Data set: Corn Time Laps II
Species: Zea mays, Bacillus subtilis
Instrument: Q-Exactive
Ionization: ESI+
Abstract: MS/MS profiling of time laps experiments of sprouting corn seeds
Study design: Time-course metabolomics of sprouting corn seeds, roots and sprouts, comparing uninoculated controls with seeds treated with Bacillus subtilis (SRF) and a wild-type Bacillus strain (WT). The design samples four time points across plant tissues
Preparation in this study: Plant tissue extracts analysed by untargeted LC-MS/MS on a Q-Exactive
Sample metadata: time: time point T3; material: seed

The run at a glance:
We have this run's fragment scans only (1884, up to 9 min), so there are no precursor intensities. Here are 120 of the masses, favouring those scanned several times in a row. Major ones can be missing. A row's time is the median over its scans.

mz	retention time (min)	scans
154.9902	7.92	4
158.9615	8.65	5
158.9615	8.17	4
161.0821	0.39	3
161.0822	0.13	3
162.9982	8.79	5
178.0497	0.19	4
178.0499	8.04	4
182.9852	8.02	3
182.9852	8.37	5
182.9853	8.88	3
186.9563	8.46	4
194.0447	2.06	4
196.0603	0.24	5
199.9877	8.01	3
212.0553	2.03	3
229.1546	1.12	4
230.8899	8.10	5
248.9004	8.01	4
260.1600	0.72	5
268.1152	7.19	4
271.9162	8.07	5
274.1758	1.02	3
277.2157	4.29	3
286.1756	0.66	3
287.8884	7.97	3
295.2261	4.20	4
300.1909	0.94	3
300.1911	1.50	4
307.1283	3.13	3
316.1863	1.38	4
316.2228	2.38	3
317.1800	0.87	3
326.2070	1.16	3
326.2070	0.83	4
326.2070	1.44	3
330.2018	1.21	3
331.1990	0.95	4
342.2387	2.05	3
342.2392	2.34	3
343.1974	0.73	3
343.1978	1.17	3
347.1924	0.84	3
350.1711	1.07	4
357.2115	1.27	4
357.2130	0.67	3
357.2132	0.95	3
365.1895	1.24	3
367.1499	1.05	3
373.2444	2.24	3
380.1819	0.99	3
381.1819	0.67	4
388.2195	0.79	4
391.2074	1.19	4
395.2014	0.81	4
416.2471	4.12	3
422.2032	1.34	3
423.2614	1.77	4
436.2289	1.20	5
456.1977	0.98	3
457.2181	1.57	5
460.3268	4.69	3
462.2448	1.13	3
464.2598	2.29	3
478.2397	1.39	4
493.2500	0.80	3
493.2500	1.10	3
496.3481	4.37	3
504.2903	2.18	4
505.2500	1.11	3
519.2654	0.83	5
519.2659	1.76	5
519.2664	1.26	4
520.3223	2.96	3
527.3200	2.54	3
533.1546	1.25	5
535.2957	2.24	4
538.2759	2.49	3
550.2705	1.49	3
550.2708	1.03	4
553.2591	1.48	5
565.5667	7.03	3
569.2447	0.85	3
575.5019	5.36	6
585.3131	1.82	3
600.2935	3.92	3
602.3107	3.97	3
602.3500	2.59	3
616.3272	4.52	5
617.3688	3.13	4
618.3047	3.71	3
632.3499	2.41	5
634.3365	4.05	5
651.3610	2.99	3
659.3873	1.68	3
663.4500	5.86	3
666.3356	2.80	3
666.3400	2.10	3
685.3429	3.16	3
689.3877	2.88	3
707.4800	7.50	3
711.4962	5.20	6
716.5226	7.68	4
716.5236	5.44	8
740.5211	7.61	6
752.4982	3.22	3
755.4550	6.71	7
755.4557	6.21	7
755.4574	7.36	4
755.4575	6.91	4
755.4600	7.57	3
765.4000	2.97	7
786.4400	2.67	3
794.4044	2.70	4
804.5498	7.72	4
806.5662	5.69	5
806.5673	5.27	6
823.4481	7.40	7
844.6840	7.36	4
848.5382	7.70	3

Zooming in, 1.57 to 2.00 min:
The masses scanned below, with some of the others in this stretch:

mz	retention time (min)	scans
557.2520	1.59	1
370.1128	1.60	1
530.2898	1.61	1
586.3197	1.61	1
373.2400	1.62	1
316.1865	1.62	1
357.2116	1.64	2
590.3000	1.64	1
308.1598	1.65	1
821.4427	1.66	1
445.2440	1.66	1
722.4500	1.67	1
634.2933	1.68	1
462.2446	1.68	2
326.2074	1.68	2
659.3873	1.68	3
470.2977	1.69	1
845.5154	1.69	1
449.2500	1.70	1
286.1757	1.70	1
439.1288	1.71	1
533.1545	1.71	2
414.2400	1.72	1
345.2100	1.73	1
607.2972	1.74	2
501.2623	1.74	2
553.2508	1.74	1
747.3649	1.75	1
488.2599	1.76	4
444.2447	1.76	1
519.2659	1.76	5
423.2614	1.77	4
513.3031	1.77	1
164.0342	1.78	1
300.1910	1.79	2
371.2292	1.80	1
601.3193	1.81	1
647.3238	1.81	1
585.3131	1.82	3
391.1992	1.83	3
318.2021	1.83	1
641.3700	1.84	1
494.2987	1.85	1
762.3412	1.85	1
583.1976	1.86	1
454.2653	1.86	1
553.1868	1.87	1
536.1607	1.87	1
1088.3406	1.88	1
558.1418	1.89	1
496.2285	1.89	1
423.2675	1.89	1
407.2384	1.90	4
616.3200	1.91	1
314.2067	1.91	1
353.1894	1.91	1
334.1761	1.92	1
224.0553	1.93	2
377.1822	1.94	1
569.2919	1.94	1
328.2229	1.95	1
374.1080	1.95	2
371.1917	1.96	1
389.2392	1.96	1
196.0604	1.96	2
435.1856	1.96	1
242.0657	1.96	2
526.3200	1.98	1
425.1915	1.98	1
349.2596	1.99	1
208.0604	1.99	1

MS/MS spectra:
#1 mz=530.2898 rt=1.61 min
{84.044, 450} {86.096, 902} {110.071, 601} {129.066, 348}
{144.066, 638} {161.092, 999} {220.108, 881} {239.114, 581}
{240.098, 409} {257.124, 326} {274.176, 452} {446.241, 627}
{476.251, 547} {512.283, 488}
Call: Ion C22H40N7O8+, likely [M+H]+ of C22H39N7O8; structure open.
Peak formulas, by exact mass:
  84.044 = C4H6NO+
  86.096 = C5H12N+
  110.071 = C5H8N3+
  129.066 = C5H9N2O2+
  144.066 = C6H10NO3+
  161.092 = C6H13N2O3+
  220.108 = C11H14N3O2+
  512.283 = C22H38N7O7+ (H2O lost)
Structure candidates for C22H39N7O8 [M+H]+, most likely first:
  13% COC(=O)C(CCC(N)=O)NC(=O)C(CC(C)C)NC(=O)C(CCC(N)=O)NC(=O)C(N)CCC(N)=O (in silico)
  87% other

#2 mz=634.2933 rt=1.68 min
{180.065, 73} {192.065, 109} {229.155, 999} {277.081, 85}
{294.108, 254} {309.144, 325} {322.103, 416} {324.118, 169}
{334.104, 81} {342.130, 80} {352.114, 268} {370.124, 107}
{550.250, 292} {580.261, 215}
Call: Precursor loses 3 H2O to 580.261. Formula: undetermined. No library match.

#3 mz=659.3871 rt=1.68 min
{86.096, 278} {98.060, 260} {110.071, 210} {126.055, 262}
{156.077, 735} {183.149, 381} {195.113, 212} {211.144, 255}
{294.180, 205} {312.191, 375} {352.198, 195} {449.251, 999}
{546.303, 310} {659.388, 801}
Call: Ion C32H51N8O7+, likely [M+H]+ of C32H50N8O7; structure open.
Peak formulas, by exact mass:
  86.096 = C5H12N+
  98.060 = C5H8NO+
  110.071 = C5H8N3+
  126.055 = C6H8NO2+
  156.077 = C6H10N3O2+
  183.149 = C10H19N2O+
  195.113 = C10H15N2O2+
  211.144 = C11H19N2O2+
  294.180 = C15H24N3O3+
  352.198 = C16H26N5O4+
  546.303 = C26H40N7O6+ (C6H11NO lost)
  659.388 = C32H51N8O7+ (precursor)
Structure candidates for C32H50N8O7 [M+H]+, most likely first:
  8% CC(C)CC(N)C(=O)N1CCCC1C(=O)N1CCCC1C(=O)N1CCCC1C(=O)NC(C(=O)NC(Cc1cnc[nH]1)C(=O)O)C(C)C (in silico)
  4% CCC(C)C(N)C(=O)N1CCCC1C(=O)N1CCCC1C(=O)N1CCCC1C(=O)NC(C(=O)NC(Cc1cnc[nH]1)C(=O)O)C(C)C (in silico)
  88% other

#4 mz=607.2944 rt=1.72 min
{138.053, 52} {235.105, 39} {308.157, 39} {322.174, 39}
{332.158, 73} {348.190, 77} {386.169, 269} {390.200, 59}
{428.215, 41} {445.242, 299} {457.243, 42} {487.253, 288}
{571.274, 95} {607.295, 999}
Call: Tentative composition C27H44N4NaO10+.
Peak formulas, by exact mass:
  138.053 = C5H9NNaO2+
  308.157 = C13H23N3NaO4+
  322.174 = C14H25N3NaO4+
  332.158 = C15H23N3NaO4+
  386.169 = C18H25N3NaO5+
  428.215 = C21H31N3NaO5+ (C6H13NO5 lost)
  445.242 = C21H34N4NaO5+ (C6H10O5 lost)
  607.295 = C27H44N4NaO10+ (precursor)
Structure candidates for C27H44N4O10 [M+Na]+, most likely first:
  10% CC(C)CC(NCC(=O)C(O)C(O)C(O)CO)C(=O)N1CCCC1C(=O)N1CCCC1C(=O)N1CCCC1C(=O)O (in silico)
  90% other

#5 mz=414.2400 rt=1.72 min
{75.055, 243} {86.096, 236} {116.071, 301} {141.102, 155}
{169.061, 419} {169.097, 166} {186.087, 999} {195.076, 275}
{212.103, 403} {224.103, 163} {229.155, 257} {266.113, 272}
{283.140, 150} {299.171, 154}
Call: Fragments with one fitting formula: 116.071 C5H10NO2+, 86.096 C5H12N+, 75.055 C2H7N2O+. Formula: undetermined. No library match.

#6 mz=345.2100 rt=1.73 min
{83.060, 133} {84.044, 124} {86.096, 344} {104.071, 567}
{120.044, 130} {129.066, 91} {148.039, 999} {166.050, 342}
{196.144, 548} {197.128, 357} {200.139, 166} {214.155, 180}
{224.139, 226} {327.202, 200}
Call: Fragments with one fitting formula: 104.071 C4H10NO2+, 86.096 C5H12N+, 84.044 C4H6NO+, 83.060 C4H7N2+. Formula: undetermined. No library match.

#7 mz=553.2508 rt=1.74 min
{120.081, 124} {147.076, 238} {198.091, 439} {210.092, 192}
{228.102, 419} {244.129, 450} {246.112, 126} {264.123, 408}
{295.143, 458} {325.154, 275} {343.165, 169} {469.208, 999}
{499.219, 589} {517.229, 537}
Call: Ion C25H37N4O10+, likely [M+H]+ of C25H36N4O10; structure open. Class: Carboxylic acids and derivatives.
Peak formulas, by exact mass:
  120.081 = C8H10N+
  147.076 = C5H11N2O3+
  198.091 = C13H12NO+
  210.092 = C14H12NO+
  228.102 = C14H14NO2+
  244.129 = C10H18N3O4+
  246.112 = C14H16NO3+
  264.123 = C14H18NO4+
  295.143 = C18H19N2O2+
  325.154 = C19H21N2O3+
  343.165 = C19H23N2O4+
  499.219 = C25H31N4O7+ (3 H2O lost)
  517.229 = C25H33N4O8+ (2 H2O lost)
Structure candidates for C25H36N4O10 [M+H]+, most likely first:
  15% NC(=O)CCC(NC(=O)C1CCCN1C(=O)C(Cc1ccccc1)NCC(=O)C(O)C(O)C(O)CO)C(=O)O (in silico)
  85% other

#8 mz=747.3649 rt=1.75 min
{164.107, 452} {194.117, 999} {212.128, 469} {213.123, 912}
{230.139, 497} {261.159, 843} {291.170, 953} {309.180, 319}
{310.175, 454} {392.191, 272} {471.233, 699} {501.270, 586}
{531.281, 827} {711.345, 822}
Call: Precursor loses 2 H2O to 711.345. Formula: undetermined. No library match.

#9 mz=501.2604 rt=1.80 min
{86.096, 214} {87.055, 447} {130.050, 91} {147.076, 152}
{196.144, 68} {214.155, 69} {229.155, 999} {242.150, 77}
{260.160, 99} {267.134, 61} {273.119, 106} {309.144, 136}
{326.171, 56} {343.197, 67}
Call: Fragments with one fitting formula: 130.050 C5H8NO3+, 87.055 C3H7N2O+, 86.096 C5H12N+. Formula: undetermined. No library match.

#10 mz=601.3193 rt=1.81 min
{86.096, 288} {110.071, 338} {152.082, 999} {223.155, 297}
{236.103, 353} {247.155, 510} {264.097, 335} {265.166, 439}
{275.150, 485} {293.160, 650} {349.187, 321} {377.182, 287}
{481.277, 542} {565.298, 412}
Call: Tentative composition C26H45N6O10+.
Peak formulas, by exact mass:
  86.096 = C5H12N+
  110.071 = C5H8N3+
  152.082 = C7H10N3O+
  236.103 = C11H14N3O3+
  264.097 = C12H14N3O4+
  565.298 = C26H41N6O8+ (2 H2O lost)

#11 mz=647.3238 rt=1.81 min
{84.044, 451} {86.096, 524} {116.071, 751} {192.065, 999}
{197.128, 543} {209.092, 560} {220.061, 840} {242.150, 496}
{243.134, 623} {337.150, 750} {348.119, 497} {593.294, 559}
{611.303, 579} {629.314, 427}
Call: Precursor loses H2O to 629.314, 2 H2O to 611.303, 3 H2O to 593.294. Fragments with one fitting formula: 116.071 C5H10NO2+, 86.096 C5H12N+, 84.044 C4H6NO+. Formula: undetermined. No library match.

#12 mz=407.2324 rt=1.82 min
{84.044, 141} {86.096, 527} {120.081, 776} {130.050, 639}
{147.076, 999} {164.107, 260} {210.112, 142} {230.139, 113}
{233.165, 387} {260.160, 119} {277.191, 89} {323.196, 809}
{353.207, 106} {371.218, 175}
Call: Fragments with one fitting formula: 130.050 C5H8NO3+, 120.081 C8H10N+, 86.096 C5H12N+, 84.044 C4H6NO+. Formula: undetermined. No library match.

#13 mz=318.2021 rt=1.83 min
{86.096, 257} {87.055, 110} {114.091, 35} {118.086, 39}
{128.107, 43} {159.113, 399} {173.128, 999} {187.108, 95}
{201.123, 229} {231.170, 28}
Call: Ion C14H28N3O5+, likely [M+H]+ of C14H27N3O5; structure open. Class: Carboxylic acids and derivatives.
Peak formulas, by exact mass:
  86.096 = C5H12N+
  87.055 = C3H7N2O+
  128.107 = C7H14NO+ (C7H14N2O4 lost)
  159.113 = C7H15N2O2+ (C7H13NO3 lost)
  173.128 = C8H17N2O2+ (C6H11NO3 lost)
  187.108 = C8H15N2O3+ (C6H13NO2 lost)
  201.123 = C9H17N2O3+ (C5H11NO2 lost)
Structure candidates for C14H27N3O5 [M+H]+, most likely first:
  20% Ser-Val-Ile, CCC(C)C(NC(=O)C(NC(=O)C(N)CO)C(C)C)C(=O)O
  15% Ser-Val-Leu, CC(C)CC(NC(=O)C(NC(=O)C(N)CO)C(C)C)C(=O)O
  7% Ser-Leu-Val, CC(C)CC(NC(=O)C(N)CO)C(=O)NC(C(=O)O)C(C)C
  58% other

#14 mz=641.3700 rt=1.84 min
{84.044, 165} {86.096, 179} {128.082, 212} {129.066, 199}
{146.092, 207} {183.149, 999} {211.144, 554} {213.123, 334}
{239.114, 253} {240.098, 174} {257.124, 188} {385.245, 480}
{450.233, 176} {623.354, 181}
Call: Fragments with one fitting formula: 86.096 C5H12N+, 84.044 C4H6NO+. Formula: undetermined. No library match.

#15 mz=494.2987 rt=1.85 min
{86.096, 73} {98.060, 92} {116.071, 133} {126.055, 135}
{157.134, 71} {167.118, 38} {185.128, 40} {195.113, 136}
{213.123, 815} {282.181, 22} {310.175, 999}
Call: Fragments with one fitting formula: 116.071 C5H10NO2+, 86.096 C5H12N+. Formula: undetermined. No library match.

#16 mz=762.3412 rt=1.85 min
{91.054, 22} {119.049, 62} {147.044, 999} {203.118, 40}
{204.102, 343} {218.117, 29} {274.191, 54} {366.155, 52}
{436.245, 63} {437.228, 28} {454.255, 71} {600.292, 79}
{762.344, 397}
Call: Ion C37H52N3O14+, likely [M+H]+ of C37H51N3O14; structure open.
Peak formulas, by exact mass:
  119.049 = C8H7O+
  147.044 = C9H7O2+
  203.118 = C12H15N2O+
  204.102 = C12H14NO2+
  274.191 = C16H24N3O+
  366.155 = C18H24NO7+
  454.255 = C22H36N3O7+
  600.292 = C31H42N3O9+ (C6H10O5 lost)
  762.344 = C37H52N3O14+ (precursor)
Structure candidates for C37H51N3O14 [M+H]+, most likely first:
  13% O=C(C=Cc1ccc(OC2OC(CO)C(O)C(O)C2O)cc1)NCCCCNCCCNC(=O)C=Cc1ccc(OC2OC(CO)C(O)C(O)C2O)cc1 (in silico)
  87% other

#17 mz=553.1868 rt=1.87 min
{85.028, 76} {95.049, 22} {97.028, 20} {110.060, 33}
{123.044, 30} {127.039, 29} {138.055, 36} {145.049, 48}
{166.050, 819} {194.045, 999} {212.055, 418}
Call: Tentatively DIBOA dihexose, COc1ccc2c(c1)OC(OC1OC(CO)C(O)C(OC3OC(CO)C(O)C(O)C3O)C1O)C(=O)N2O or a related isomer (C21H29NO15, [M+NH4]+). Class: Benzoxazines.
Peak formulas, by exact mass:
  85.028 = C4H5O2+
  145.049 = C6H9O4+
  166.050 = C8H8NO3+
  194.045 = C9H8NO4+
  212.055 = C9H10NO5+
Structure candidates for C21H29NO15 [M+NH4]+, most likely first:
  26% DIBOA dihexose, COc1ccc2c(c1)OC(OC1OC(CO)C(O)C(OC3OC(CO)C(O)C(O)C3O)C1O)C(=O)N2O
  13% COc1ccc2c(c1)OC(OC1OC(CO)C(O)C(O)C1O)C(=O)N2OC1OC(CO)C(O)C(O)C1O
  5% COc1ccc2c(c1)OC(OC1OC(COC3OC(CO)C(O)C(O)C3O)C(O)C(O)C1O)C(=O)N2O (in silico)
  3% COc1ccc2c(c1)OC(OC1OC(CO)C(OC3OC(CO)C(O)C(O)C3O)C(O)C1O)C(=O)N2O (in silico)
  3% DIMBOA + O-Hex-Hex, COc1ccc2c(c1)OC(OC1OC(CO)C(O)C(O)C1OC1OC(CO)C(O)C(O)C1O)C(=O)N2O (in silico)
  50% other

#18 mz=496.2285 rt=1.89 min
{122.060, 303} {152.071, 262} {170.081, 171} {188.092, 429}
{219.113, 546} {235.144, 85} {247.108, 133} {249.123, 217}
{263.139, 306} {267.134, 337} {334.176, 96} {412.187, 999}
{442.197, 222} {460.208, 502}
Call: Precursor loses 2 H2O to 460.208, 3 H2O to 442.197. Ranked ion formulas (unconfirmed): C23H34N3O9+, score 0.24. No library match.

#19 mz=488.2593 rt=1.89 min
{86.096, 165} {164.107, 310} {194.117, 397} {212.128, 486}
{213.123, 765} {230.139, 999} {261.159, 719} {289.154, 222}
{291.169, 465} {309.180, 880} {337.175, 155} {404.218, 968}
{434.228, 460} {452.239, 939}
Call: Ion C22H38N3O9+, likely [M+H]+ of C22H37N3O9; structure open.
Peak formulas, by exact mass:
  86.096 = C5H12N+
  164.107 = C10H14NO+
  194.117 = C11H16NO2+
  212.128 = C11H18NO3+
  213.123 = C10H17N2O3+
  230.139 = C11H20NO4+
  261.159 = C15H21N2O2+
  291.169 = C16H23N2O3+ (C6H15NO6 lost)
  309.180 = C16H25N2O4+ (C6H13NO5 lost)
  337.175 = C17H25N2O5+ (C5H13NO4 lost)
  404.218 = C21H30N3O5+
  434.228 = C22H32N3O6+ (3 H2O lost)
  452.239 = C22H34N3O7+ (2 H2O lost)
Structure candidates for C22H37N3O9 [M+H]+, most likely first:
  9% CC(C)CC(NCC(=O)C(O)C(O)C(O)CO)C(=O)N1CCCC1C(=O)N1CCCC1C(=O)O (in silico)
  5% CCC(C)C(NCC(=O)C(O)C(O)C(O)CO)C(=O)N1CCCC1C(=O)N1CCCC1C(=O)O (in silico)
  86% other

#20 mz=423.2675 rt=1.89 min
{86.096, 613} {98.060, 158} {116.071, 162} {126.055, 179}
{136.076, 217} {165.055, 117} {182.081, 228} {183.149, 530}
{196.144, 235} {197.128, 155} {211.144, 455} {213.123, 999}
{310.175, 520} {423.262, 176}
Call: Fragments with one fitting formula: 116.071 C5H10NO2+, 86.096 C5H12N+. Ranked ion formulas (unconfirmed): C23H39N2O3S+, score 0.16. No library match.

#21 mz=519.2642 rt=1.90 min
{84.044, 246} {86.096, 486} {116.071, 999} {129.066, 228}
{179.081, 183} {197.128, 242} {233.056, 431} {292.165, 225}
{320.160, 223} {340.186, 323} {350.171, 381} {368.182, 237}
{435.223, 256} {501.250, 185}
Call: Ion C22H39N4O10+, likely [M+H]+ of C22H38N4O10; structure open. A better scan would help confirm this.
Peak formulas, by exact mass:
  84.044 = C4H6NO+
  86.096 = C5H12N+
  116.071 = C5H10NO2+
  129.066 = C5H9N2O2+
  179.081 = C9H11N2O2+
  197.128 = C10H17N2O2+
  233.056 = C11H9N2O4+
  292.165 = C15H22N3O3+
  320.160 = C18H24O5+•
  340.186 = C16H26N3O5+ (C6H13NO5 lost)
  350.171 = C19H26O6+•
  368.182 = C17H26N3O6+ (C5H13NO4 lost)

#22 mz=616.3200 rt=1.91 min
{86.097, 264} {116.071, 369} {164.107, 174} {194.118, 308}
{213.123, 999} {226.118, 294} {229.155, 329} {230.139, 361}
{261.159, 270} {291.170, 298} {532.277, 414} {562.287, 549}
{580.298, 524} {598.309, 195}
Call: Tentative composition C27H46N5O11+.
Peak formulas, by exact mass:
  86.097 = C5H12N+
  116.071 = C5H10NO2+
  164.107 = C10H14NO+
  194.118 = C11H16NO2+
  213.123 = C10H17N2O3+
  226.118 = C10H16N3O3+
  229.155 = C11H21N2O3+
  261.159 = C15H21N2O2+
  291.170 = C16H23N2O3+
  562.287 = C27H40N5O8+ (3 H2O lost)
  580.298 = C27H42N5O9+ (2 H2O lost)
  598.309 = C27H44N5O10+ (H2O lost)
Structure candidates for C27H45N5O11 [M+H]+, most likely first:
  11% CC(C)CC(NCC(=O)C(O)C(O)C(O)CO)C(=O)NC(CCC(N)=O)C(=O)N1CCCC1C(=O)N1CCCC1C(=O)O (in silico)
  89% other

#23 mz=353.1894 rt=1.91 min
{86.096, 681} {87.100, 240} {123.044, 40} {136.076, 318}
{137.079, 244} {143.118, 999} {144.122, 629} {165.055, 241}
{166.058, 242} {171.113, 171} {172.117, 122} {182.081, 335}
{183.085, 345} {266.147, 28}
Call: Ion C17H26N3O5+, likely [M+H]+ of C17H25N3O5; structure open. The selected precursor is its M+1 isotope peak.

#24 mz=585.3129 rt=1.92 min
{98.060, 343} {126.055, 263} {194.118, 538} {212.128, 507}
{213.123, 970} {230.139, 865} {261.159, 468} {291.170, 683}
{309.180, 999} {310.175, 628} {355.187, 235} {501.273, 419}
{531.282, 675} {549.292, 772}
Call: Ion C27H45N4O10+, likely [M+H]+ of C27H44N4O10; structure open.
Peak formulas, by exact mass:
  98.060 = C5H8NO+
  126.055 = C6H8NO2+
  194.118 = C11H16NO2+
  212.128 = C11H18NO3+
  213.123 = C10H17N2O3+
  230.139 = C11H20NO4+
  261.159 = C15H21N2O2+
  291.170 = C16H23N2O3+
  309.180 = C16H25N2O4+
  310.175 = C15H24N3O4+
  355.187 = C17H27N2O6+
  501.273 = C26H37N4O6+
  531.282 = C27H39N4O7+ (3 H2O lost)
  549.292 = C27H41N4O8+ (2 H2O lost)
Structure candidates for C27H44N4O10 [M+H]+, most likely first:
  11% CC(C)CC(NCC(=O)C(O)C(O)C(O)CO)C(=O)N1CCCC1C(=O)N1CCCC1C(=O)N1CCCC1C(=O)O (in silico)
  3% CCC(C)C(NCC(=O)C(O)C(O)C(O)CO)C(=O)N1CCCC1C(=O)N1CCCC1C(=O)N1CCCC1C(=O)O (in silico)
  86% other

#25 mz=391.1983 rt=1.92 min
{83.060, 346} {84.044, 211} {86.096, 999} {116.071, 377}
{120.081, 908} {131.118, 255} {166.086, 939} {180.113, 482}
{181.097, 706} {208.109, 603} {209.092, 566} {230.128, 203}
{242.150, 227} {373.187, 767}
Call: Ion C19H27N4O5+, likely [M+H]+ of C19H26N4O5; structure open.
Peak formulas, by exact mass:
  83.060 = C4H7N2+
  84.044 = C4H6NO+
  86.096 = C5H12N+
  116.071 = C5H10NO2+
  120.081 = C8H10N+
  131.118 = C6H15N2O+
  166.086 = C9H12NO2+
  180.113 = C9H14N3O+
  181.097 = C9H13N2O2+
  208.109 = C10H14N3O2+ (C9H13NO3 lost)
  209.092 = C10H13N2O3+ (C9H14N2O2 lost)
  230.128 = C13H16N3O+ (C6H11NO4 lost)
  242.150 = C11H20N3O3+ (C8H7NO2 lost)
  373.187 = C19H25N4O4+ (H2O lost)
Structure candidates for C19H26N4O5 [M+H]+, most likely first:
  11% Gln-Phe-Pro, NC(=O)CCC(N)C(=O)NC(Cc1ccccc1)C(=O)N1CCCC1C(=O)O
  6% Gln-Pro-Phe, NC(=O)CCC(N)C(=O)N1CCCC1C(=O)NC(Cc1ccccc1)C(=O)O
  83% other

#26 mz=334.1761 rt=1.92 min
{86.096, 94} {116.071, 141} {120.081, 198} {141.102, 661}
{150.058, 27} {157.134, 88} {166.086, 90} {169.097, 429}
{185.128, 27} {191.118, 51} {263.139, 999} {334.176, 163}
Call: Likely Ala-Pro-Phe, CC(N)C(=O)N1CCCC1C(=O)NC(Cc1ccccc1)C(=O)O or a close isomer (C17H23N3O4, [M+H]+).
Peak formulas, by exact mass:
  86.096 = C5H12N+
  116.071 = C5H10NO2+
  120.081 = C8H10N+
  141.102 = C7H13N2O+ (C10H11NO3 lost)
  157.134 = C8H17N2O+ (C9H7NO3 lost)
  166.086 = C9H12NO2+ (C8H12N2O2 lost)
  169.097 = C8H13N2O2+ (C9H11NO2 lost)
  191.118 = C11H15N2O+ (C6H9NO3 lost)
  263.139 = C14H19N2O3+ (C3H5NO lost)
  334.176 = C17H24N3O4+ (precursor)

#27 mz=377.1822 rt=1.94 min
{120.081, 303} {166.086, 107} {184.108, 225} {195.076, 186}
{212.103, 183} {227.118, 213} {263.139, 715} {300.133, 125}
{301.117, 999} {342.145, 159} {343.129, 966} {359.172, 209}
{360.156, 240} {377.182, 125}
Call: Tentatively Asn-Pro-Phe, NC(=O)CC(N)C(=O)N1CCCC1C(=O)NC(Cc1ccccc1)C(=O)O or a related isomer (C18H24N4O5, [M+H]+).
Peak formulas, by exact mass:
  120.081 = C8H10N+
  166.086 = C9H12NO2+
  184.108 = C8H14N3O2+ (C10H11NO3 lost)
  195.076 = C9H11N2O3+ (C9H14N2O2 lost)
  212.103 = C9H14N3O3+ (C9H11NO2 lost)
  227.118 = C14H15N2O+ (C4H10N2O4 lost)
  263.139 = C14H19N2O3+ (C4H6N2O2 lost)
  300.133 = C16H18N3O3+ (C2H7NO2 lost)
  301.117 = C16H17N2O4+ (C2H8N2O lost)
  342.145 = C18H20N3O4+ (H2O + NH3 lost)
  359.172 = C18H23N4O4+ (H2O lost)
  360.156 = C18H22N3O5+ (NH3 lost)
  377.182 = C18H25N4O5+ (precursor)

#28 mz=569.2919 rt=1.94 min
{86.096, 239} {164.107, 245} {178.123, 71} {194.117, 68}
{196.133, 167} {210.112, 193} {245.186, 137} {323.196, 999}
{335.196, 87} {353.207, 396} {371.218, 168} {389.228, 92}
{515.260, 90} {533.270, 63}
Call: Tentative composition C23H42N6NaO9+. This ion alone may not settle the call.
Peak formulas, by exact mass:
  86.096 = C5H12N+
  164.107 = C10H14NO+
  178.123 = C11H16NO+
  194.117 = C11H16NO2+
  196.133 = C11H18NO2+
  210.112 = C11H16NO3+

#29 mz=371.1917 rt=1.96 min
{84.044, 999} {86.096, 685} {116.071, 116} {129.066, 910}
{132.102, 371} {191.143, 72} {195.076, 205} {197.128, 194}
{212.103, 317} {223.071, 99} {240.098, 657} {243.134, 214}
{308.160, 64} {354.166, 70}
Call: Ion C16H27N4O6+, likely [M+H]+ of C16H26N4O6; structure open.
Peak formulas, by exact mass:
  84.044 = C4H6NO+
  86.096 = C5H12N+
  116.071 = C5H10NO2+
  129.066 = C5H9N2O2+
  132.102 = C6H14NO2+
  191.143 = C13H19O+ (C3H8N4O5 lost)
  195.076 = C9H11N2O3+ (C7H16N2O3 lost)
  197.128 = C10H17N2O2+ (C6H10N2O4 lost)
  212.103 = C9H14N3O3+ (C7H13NO3 lost)
  223.071 = C10H11N2O4+ (C6H16N2O2 lost)
  240.098 = C10H14N3O4+ (C6H13NO2 lost)
  243.134 = C11H19N2O4+ (C5H8N2O2 lost)
  308.160 = C15H22N3O4+ (CH5NO2 lost)
  354.166 = C16H24N3O6+ (NH3 lost)
Structure candidates for C16H26N4O6 [M+H]+, most likely first:
  9% CC(C)CC(NC(=O)C(CCC(N)=O)NC(=O)C1CCC(=O)N1)C(=O)O (in silico)
  3% CCC(C)C(NC(=O)C(CCC(N)=O)NC(=O)C1CCC(=O)N1)C(=O)O (in silico)
  88% other

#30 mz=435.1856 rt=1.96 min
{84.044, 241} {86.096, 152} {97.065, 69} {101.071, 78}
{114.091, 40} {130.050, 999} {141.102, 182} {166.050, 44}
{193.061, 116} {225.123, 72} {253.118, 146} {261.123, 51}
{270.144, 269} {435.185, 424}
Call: Fragments with one fitting formula: 130.050 C5H8NO3+, 101.071 C4H9N2O+, 86.096 C5H12N+, 84.044 C4H6NO+. Ranked ion formulas (unconfirmed): C20H27N4O7+, score 0.32. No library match.

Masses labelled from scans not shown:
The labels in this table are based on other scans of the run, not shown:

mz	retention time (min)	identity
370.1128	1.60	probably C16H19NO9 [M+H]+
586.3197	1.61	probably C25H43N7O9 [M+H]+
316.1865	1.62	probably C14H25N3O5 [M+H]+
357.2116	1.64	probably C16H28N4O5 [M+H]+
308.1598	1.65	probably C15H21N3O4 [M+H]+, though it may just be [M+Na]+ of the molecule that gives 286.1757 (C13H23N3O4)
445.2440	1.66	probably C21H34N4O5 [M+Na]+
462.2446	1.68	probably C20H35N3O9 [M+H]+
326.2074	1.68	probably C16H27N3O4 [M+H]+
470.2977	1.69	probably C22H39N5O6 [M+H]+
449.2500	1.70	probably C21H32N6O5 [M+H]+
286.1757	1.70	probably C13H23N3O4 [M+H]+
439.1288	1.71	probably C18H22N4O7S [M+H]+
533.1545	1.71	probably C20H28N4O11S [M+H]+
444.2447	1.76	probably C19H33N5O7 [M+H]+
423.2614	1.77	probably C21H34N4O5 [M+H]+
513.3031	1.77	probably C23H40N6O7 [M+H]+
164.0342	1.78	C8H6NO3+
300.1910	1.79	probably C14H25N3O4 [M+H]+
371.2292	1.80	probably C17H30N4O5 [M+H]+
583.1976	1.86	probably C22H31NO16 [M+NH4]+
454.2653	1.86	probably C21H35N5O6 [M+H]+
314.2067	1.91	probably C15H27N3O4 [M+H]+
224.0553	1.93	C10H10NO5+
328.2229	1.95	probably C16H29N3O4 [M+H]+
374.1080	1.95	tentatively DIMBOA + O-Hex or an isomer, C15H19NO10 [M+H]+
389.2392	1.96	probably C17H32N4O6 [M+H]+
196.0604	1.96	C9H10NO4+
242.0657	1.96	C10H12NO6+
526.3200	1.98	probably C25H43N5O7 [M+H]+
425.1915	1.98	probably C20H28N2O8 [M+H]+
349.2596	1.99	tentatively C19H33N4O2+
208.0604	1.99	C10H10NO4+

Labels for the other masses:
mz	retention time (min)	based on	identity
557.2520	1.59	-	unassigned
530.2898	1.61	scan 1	probably C22H39N7O8 [M+H]+
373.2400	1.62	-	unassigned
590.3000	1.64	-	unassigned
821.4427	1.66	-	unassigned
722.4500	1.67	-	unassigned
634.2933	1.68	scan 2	unassigned
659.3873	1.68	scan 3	probably C32H50N8O7 [M+H]+
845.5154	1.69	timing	probably [2M+H]+ of the molecule that gives 423.2614 (C21H34N4O5)
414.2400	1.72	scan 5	unassigned
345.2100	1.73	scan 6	unassigned
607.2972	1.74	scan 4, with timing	probably [M+Na]+ of the molecule that gives 585.3131 (C27H44N4O10)
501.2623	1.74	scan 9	unassigned
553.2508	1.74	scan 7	probably C25H36N4O10 [M+H]+
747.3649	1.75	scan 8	unassigned
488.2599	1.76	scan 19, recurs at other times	probably C22H37N3O9 [M+H]+ (perhaps background, or a peak's tail)
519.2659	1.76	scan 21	probably C22H38N4O10 [M+H]+
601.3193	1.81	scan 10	tentatively C26H45N6O10+
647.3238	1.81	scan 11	unassigned
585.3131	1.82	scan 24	probably C27H44N4O10 [M+H]+
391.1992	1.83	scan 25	probably C19H26N4O5 [M+H]+
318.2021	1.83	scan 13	probably C14H27N3O5 [M+H]+
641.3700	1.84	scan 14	unassigned
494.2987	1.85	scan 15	unassigned
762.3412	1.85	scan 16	probably C37H51N3O14 [M+H]+
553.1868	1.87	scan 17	tentatively DIBOA dihexose or an isomer, C21H29NO15 [M+NH4]+
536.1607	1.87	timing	probably [M+H]+ of the molecule that gives 553.1868 (tentatively DIBOA dihexose or an isomer)
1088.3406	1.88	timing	probably [2M+NH4]+ of the molecule that gives 553.1868 (tentatively DIBOA dihexose or an isomer)
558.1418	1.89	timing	probably [M+Na]+ of the molecule that gives 553.1868 (tentatively DIBOA dihexose or an isomer)
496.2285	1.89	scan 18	unassigned
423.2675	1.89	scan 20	unassigned
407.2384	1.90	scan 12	unassigned
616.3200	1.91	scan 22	tentatively C27H46N5O11+
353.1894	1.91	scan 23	perhaps an isotope peak of C17H26N3O5+
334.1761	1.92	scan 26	likely Ala-Pro-Phe or an isomer, C17H23N3O4 [M+H]+
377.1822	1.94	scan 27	tentatively Asn-Pro-Phe or an isomer, C18H24N4O5 [M+H]+
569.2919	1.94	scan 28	tentatively C23H42N6NaO9+
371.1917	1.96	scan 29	probably C16H26N4O6 [M+H]+
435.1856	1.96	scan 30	unassigned

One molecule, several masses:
- At 1.77 min, 2 masses probably come from one molecule, C21H34N4O5: 423.2614 [M+H]+ and 845.5154 [2M+H]+.
- At 1.82 min, 2 masses probably come from one molecule, C27H44N4O10: 585.3131 [M+H]+ and 607.2972 [M+Na]+.
- At 1.87 min, 4 masses probably come from one molecule, tentatively DIBOA dihexose or an isomer (C21H29NO15): 553.1868 [M+NH4]+, 536.1607 [M+H]+, 558.1418 [M+Na]+ and 1088.3406 [2M+NH4]+.